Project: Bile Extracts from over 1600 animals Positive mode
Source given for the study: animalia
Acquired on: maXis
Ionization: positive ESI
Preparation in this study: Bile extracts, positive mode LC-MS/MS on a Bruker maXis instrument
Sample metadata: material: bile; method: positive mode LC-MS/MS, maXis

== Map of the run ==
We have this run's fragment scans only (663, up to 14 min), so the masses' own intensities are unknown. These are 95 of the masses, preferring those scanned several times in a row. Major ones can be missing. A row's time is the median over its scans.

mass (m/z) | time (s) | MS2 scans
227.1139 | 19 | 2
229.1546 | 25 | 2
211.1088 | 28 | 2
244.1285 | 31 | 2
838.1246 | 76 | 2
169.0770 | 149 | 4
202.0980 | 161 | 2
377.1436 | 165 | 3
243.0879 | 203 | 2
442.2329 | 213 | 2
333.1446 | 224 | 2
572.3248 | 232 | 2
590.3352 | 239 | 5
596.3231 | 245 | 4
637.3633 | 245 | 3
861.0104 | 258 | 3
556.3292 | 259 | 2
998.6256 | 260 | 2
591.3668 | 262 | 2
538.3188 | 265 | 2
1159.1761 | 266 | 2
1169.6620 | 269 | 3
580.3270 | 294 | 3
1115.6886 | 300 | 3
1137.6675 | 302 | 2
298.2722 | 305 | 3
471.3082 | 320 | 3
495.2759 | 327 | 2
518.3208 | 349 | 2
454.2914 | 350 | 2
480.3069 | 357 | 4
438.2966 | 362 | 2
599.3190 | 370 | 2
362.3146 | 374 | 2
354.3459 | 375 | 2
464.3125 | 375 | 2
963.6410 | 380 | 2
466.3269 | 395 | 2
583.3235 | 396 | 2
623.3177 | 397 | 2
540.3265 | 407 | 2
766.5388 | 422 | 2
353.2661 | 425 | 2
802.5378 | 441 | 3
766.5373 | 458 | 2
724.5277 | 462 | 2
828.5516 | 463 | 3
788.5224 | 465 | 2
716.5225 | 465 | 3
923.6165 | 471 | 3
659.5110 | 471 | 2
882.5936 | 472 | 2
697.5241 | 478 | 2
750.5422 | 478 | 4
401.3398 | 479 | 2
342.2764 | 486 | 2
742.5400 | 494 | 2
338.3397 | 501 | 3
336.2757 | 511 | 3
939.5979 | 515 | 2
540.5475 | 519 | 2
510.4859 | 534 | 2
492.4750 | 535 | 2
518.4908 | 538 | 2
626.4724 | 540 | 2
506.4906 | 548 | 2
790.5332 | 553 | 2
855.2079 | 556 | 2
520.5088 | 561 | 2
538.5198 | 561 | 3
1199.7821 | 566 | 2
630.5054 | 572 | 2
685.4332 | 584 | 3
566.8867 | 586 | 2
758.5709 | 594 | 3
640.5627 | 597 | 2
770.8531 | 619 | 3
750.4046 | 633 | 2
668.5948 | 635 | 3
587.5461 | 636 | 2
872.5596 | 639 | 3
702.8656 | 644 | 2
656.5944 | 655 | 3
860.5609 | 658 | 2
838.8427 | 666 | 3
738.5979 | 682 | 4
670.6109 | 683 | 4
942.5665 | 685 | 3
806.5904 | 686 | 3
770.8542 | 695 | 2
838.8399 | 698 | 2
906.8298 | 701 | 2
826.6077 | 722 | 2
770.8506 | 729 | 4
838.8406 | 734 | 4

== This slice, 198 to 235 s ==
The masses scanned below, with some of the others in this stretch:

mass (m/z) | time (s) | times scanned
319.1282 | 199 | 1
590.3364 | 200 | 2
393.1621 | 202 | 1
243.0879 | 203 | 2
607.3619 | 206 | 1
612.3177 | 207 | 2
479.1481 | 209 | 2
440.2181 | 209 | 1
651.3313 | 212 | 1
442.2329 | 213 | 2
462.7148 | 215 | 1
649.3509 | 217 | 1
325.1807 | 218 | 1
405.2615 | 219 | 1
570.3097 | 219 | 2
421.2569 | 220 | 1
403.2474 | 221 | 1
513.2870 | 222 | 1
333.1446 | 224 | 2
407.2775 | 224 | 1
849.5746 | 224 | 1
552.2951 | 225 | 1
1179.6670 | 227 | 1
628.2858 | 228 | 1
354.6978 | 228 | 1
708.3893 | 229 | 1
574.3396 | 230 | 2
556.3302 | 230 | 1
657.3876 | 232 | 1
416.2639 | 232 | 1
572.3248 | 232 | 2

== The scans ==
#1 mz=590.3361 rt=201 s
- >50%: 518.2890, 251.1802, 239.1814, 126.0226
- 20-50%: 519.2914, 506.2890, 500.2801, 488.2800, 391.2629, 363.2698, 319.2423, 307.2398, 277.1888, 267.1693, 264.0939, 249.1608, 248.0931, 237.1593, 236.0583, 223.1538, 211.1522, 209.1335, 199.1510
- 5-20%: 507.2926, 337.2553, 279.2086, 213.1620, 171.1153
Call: C29H52NO9S+; most likely C29H51NO9S as [M+H]+. No structure assigned. (p = 0.72).
Annotated peaks:
  m/z 126.0226 C2H8NO3S+
  m/z 199.1510 C12H23S+
  m/z 209.1335 C16H17+
  m/z 211.1522 C13H23S+
  m/z 236.0583 C8H14NO5S+
  m/z 248.0931 C13H14NO4+
  m/z 251.1802 C19H23+
  m/z 307.2398 C23H31+
  m/z 319.2423 C24H31+
  m/z 337.2553 C21H37OS+
  m/z 391.2629 C27H35O2+
  m/z 507.2926 C28H43O8+

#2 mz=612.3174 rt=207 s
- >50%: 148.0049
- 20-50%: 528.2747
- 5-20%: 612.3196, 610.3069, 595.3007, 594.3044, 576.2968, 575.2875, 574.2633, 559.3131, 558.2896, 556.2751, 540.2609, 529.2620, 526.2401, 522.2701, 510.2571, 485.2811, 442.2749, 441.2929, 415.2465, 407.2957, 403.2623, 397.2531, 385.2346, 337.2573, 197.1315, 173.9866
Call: Tentative formulas, best first: C29H51NNaO9S+, score 0.08. Neutral losses: 2 H2O to 576.2968, 3 H2O to 558.2896.

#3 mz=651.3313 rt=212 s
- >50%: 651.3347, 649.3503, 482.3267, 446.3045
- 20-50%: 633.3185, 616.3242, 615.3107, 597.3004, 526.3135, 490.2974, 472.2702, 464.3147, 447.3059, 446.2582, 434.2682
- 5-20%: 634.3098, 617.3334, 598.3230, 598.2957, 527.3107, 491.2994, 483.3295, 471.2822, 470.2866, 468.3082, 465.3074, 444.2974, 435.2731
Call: Neutral losses: NH3 to 634.3098, 2 H2O to 615.3107, 3 H2O to 597.3004.

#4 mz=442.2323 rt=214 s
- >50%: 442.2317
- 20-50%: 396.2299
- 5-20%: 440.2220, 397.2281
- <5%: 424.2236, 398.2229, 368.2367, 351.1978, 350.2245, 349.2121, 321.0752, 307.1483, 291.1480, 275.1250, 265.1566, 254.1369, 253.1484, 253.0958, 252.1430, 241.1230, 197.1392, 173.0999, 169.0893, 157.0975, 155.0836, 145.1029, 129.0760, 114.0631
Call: Tentative composition C24H32N3O5+. (p = 0.82).
Annotated peaks:
  m/z 157.0975 C7H13N2O2+
  m/z 241.1230 C16H17O2+
  m/z 253.0958 C15H13N2O2+
  m/z 254.1369 C13H20NO4+
  m/z 265.1566 C14H21N2O3+
  m/z 291.1480 C19H19N2O+
  m/z 349.2121 C19H29N2O4+ (C5H3NO lost)
  m/z 350.2245 C22H28N3O+ (C2H4O4 lost)
  m/z 351.1978 C23H27O3+ (CH5N3O2 lost)
  m/z 368.2367 C22H30N3O2+ (C2H2O3 lost)
  m/z 396.2299 C23H30N3O3+ (CH2O2 lost)
  m/z 424.2236 C24H30N3O4+ (H2O lost)
  m/z 442.2317 C24H32N3O5+ (precursor)

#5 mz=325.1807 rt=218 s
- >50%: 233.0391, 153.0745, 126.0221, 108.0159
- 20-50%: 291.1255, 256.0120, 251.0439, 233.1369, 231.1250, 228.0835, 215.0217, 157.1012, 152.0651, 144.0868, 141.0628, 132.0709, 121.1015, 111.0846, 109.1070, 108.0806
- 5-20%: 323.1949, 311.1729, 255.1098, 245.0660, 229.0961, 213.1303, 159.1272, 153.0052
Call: Low-mass fragments fit 121.1015 C9H13+.

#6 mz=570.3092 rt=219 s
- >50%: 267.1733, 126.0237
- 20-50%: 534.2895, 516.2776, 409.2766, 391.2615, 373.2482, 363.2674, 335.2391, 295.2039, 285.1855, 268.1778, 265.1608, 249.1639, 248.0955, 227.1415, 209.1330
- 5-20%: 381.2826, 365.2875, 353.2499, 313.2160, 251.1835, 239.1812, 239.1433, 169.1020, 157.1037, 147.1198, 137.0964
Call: Tentative composition C29H48NO8S+. (p = 0.87).
Annotated peaks:
  m/z 137.0964 C9H13O+
  m/z 147.1198 C8H19S+
  m/z 157.1037 C9H17S+
  m/z 169.1020 C13H13+
  m/z 209.1330 C16H17+
  m/z 227.1415 C16H19O+
  m/z 239.1433 C17H19O+
  m/z 248.0955 C10H18NO4S+
  m/z 249.1639 C19H21+
  m/z 267.1733 C19H23O+
  m/z 285.1855 C19H25O2+
  m/z 295.2039 C21H27O+
  m/z 313.2160 C21H29O2+
  m/z 335.2391 C21H35OS+
  m/z 363.2674 C26H35O+
  m/z 391.2615 C27H35O2+
  m/z 516.2776 C29H42NO5S+ (3 H2O lost)
  m/z 534.2895 C29H44NO6S+ (2 H2O lost)

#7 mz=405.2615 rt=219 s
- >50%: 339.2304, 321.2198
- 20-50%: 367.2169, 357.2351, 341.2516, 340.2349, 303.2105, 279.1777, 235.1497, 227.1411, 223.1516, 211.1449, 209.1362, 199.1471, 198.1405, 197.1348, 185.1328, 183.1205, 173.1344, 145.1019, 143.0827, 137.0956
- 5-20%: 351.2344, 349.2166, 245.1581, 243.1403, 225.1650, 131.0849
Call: Tentative composition C24H37O5+. Some main peaks are unassigned, so the spectrum may be mixed.

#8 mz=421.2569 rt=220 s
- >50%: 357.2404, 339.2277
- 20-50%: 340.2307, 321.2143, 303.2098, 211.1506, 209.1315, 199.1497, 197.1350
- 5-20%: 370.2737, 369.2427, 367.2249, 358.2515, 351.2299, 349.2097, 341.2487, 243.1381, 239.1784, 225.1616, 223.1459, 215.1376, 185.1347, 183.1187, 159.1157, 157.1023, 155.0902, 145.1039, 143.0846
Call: Tentative composition C24H37O6+. Some main peaks are unassigned, so the spectrum may be mixed.

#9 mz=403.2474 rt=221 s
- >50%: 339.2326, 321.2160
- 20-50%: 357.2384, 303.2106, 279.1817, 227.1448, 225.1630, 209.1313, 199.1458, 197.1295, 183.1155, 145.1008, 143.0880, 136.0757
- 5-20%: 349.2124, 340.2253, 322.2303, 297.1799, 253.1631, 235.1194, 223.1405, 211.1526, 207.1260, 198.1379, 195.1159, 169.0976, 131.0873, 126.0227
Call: C24H35O5+; most likely C24H34O5 as [M+H]+. No structure assigned. Some main peaks are unassigned, so the spectrum may be mixed.

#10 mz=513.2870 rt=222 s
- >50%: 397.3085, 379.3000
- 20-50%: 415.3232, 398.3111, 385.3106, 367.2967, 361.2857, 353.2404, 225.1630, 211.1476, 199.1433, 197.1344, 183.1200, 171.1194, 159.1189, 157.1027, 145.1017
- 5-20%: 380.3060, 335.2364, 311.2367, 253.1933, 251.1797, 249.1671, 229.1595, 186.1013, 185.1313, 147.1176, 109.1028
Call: Composition C27H45O7S+; not identified further. A better scan would help confirm this.

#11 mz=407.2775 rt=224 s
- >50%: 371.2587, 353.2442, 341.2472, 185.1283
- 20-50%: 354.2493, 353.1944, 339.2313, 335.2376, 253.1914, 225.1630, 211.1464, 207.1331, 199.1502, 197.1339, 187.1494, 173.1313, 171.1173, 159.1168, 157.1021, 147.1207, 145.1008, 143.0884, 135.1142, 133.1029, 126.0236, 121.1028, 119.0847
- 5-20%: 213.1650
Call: C24H39O5+; most likely C24H38O5 as [M+H]+. No structure assigned.

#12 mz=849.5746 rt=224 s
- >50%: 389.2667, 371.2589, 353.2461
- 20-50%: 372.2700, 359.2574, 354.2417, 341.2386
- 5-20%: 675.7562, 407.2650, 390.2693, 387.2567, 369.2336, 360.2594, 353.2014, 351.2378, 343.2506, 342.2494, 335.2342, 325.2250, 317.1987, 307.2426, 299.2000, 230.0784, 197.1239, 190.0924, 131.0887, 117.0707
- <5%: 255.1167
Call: Tentative composition C48H81O12+. This spectrum alone may not be enough to confirm it. (p = 0.54).
Annotated peaks:
  m/z 117.0707 C9H9+
  m/z 255.1167 C20H15+
  m/z 299.2000 C20H27O2+
  m/z 307.2426 C23H31+
  m/z 317.1987 C16H29O6+
  m/z 325.2250 C15H33O7+
  m/z 343.2506 C19H35O5+
  m/z 351.2378 C17H35O7+
  m/z 353.2461 C24H33O2+
  m/z 359.2574 C23H35O3+
  m/z 371.2589 C24H35O3+
  m/z 387.2567 C24H35O4+
  m/z 389.2667 C24H37O4+
  m/z 407.2650 C20H39O8+

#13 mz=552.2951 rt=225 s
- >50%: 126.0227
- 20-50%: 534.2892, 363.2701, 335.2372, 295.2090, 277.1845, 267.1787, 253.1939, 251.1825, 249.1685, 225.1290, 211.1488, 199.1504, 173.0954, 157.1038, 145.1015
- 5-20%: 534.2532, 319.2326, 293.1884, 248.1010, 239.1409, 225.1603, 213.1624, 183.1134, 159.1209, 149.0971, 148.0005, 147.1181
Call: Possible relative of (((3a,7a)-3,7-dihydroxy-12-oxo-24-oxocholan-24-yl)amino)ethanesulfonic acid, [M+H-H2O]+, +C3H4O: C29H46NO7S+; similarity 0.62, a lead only. Tentative formulas, best first: C29H46NO7S+, score 0.12. Neutral losses: H2O to 534.2892. Low-mass fragments fit 147.1181 C11H15+, 145.1015 C11H13+.

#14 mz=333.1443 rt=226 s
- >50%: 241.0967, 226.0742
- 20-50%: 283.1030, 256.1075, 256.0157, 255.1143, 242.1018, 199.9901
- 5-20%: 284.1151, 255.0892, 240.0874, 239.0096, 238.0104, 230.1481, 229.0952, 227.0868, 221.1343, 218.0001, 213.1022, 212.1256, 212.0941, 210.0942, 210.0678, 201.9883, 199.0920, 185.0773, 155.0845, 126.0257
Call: Tentative composition C17H21N2O5+. This ion alone may not settle the call. (p = 0.77).
Annotated peaks:
  m/z 155.0845 C12H11+
  m/z 213.1022 C13H13N2O+
  m/z 240.0874 C11H14NO5+ (C6H7N lost)
  m/z 241.0967 C14H13N2O2+ (C3H8O3 lost)
  m/z 255.1143 C15H15N2O2+ (C2H6O3 lost)

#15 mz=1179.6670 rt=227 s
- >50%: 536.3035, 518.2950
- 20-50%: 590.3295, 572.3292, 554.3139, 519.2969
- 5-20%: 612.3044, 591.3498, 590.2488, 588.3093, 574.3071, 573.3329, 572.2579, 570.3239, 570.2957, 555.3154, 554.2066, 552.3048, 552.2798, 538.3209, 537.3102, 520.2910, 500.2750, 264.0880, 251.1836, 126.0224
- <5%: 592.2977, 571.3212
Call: Tentative composition C58H103N2O18S2+. This ion alone may not settle the call. Some main peaks are unassigned, so the spectrum may be mixed.

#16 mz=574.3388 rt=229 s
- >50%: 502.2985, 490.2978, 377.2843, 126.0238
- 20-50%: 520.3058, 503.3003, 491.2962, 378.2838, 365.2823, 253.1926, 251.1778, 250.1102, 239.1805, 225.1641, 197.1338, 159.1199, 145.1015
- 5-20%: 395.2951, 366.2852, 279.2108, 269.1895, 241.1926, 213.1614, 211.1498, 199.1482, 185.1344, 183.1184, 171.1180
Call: [M+H]+ of C29H51NO8S; probably CC(CCC(O)C(C)C(=O)NCCS(=O)(=O)O)C1CCC2C3C(O)CC4CC(O)CCC4(C)C3CC(O)C12C or a near isomer. (p = 0.83). Class: Steroids and steroid derivatives. A better scan would help confirm this.
Annotated peaks:
  m/z 145.1015 C11H13+
  m/z 159.1199 C9H19S+
  m/z 171.1180 C13H15+
  m/z 183.1184 C14H15+
  m/z 185.1344 C14H17+
  m/z 197.1338 C15H17+
  m/z 199.1482 C15H19+
  m/z 211.1498 C16H19+
  m/z 225.1641 C17H21+
  m/z 239.1805 C18H23+
  m/z 250.1102 C10H20NO4S+
  m/z 251.1778 C19H23+
  m/z 269.1895 C19H25O+
  m/z 279.2108 C21H27+
  m/z 365.2823 C26H37O+
  m/z 377.2843 C27H37O+
  m/z 490.2978 C28H44NO4S+
  m/z 502.2985 C29H44NO4S+
Ranked candidates for C29H51NO8S [M+H]+:
  24% CC(CCC(O)C(C)C(=O)NCCS(=O)(=O)O)C1CCC2C3C(O)CC4CC(O)CCC4(C)C3CC(O)C12C
  76% not listed

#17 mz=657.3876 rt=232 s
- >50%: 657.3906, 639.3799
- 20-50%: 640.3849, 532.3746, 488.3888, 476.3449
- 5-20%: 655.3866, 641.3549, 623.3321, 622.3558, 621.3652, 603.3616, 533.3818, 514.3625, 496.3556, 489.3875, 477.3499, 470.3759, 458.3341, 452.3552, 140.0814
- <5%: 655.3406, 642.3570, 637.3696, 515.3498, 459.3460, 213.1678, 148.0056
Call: Tentative formulas, best first: C40H53N2O6+, score 0.24. Neutral losses: H2O to 639.3799, 2 H2O to 621.3652, 3 H2O to 603.3616.

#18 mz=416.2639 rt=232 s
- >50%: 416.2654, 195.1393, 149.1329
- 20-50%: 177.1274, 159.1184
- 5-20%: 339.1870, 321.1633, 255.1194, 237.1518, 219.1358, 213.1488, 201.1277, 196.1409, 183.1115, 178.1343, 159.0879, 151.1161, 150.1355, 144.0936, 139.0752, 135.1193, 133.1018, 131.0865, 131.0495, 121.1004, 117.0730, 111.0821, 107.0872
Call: Low-mass fragments fit 149.1329 C11H17+, 133.1018 C10H13+, 131.0865 C10H11+.

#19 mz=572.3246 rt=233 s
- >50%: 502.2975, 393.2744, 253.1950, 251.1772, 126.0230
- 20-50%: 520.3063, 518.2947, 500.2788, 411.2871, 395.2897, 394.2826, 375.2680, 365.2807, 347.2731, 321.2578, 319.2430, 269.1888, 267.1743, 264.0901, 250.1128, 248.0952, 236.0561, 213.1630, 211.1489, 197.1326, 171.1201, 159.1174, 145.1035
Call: Tentative composition C29H50NO8S+. A better scan would help confirm this. (p = 0.80).
Annotated peaks:
  m/z 126.0230 C2H8NO3S+
  m/z 145.1035 C8H17S+
  m/z 159.1174 C12H15+
  m/z 171.1201 C10H19S+
  m/z 197.1326 C15H17+
  m/z 211.1489 C16H19+
  m/z 213.1630 C16H21+
  m/z 236.0561 C11H10NO5+
  m/z 248.0952 C10H18NO4S+
  m/z 250.1128 C10H20NO4S+
  m/z 253.1950 C19H25+
  m/z 264.0901 C10H18NO5S+
  m/z 267.1743 C19H23O+
  m/z 269.1888 C19H25O+
  m/z 347.2731 C26H35+
  m/z 375.2680 C27H35O+
  m/z 394.2826 C19H40NO7+
  m/z 411.2871 C27H39O3+
  m/z 518.2947 C29H44NO5S+ (3 H2O lost)

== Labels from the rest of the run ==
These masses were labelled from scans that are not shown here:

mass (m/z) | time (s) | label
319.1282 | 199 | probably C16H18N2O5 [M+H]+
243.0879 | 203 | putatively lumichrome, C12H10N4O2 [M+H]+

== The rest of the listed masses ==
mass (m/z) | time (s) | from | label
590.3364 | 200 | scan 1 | probably C29H51NO9S [M+H]+
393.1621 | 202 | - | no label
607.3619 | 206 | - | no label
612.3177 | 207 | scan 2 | no label
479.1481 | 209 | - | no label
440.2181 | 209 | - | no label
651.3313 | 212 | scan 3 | no label
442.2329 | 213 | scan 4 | tentatively C24H32N3O5+
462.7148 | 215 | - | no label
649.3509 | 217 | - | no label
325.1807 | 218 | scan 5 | no label
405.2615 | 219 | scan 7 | tentatively C24H37O5+ (the spectrum may be mixed)
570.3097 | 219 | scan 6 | tentatively C29H48NO8S+
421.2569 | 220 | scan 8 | tentatively C24H37O6+ (the spectrum may be mixed)
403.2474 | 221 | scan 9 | probably C24H34O5 [M+H]+ (the spectrum may be mixed)
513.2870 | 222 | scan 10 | probably C27H45O7S+
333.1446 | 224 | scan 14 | tentatively C17H21N2O5+
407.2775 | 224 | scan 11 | probably C24H38O5 [M+H]+
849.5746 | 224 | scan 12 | tentatively C48H81O12+
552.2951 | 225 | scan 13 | no label
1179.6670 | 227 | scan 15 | tentatively C58H103N2O18S2+ (the spectrum may be mixed)
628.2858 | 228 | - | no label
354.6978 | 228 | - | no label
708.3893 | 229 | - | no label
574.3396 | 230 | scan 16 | likely CC(CCC(O)C(C)C(=O)NCCS(=O)(=O)O)C1CCC2C3C(O)CC4CC(O)CCC4(C)C3CC(O)C12C or an isomer, C29H51NO8S [M+H]+
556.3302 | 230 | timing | probably [M+H-H2O]+ of the molecule that gives 574.3396 (C29H51NO8S)
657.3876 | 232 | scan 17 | no label
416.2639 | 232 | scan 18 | no label
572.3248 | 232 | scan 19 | tentatively C29H50NO8S+

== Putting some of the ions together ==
- At 230 s, 2 masses probably come from one molecule, likely CC(CCC(O)C(C)C(=O)NCCS(=O)(=O)O)C1CCC2C3C(O)CC4CC(O)CCC4(C)C3CC(O)C12C or an isomer (C29H51NO8S): 574.3396 [M+H]+ and 556.3302 [M+H-H2O]+.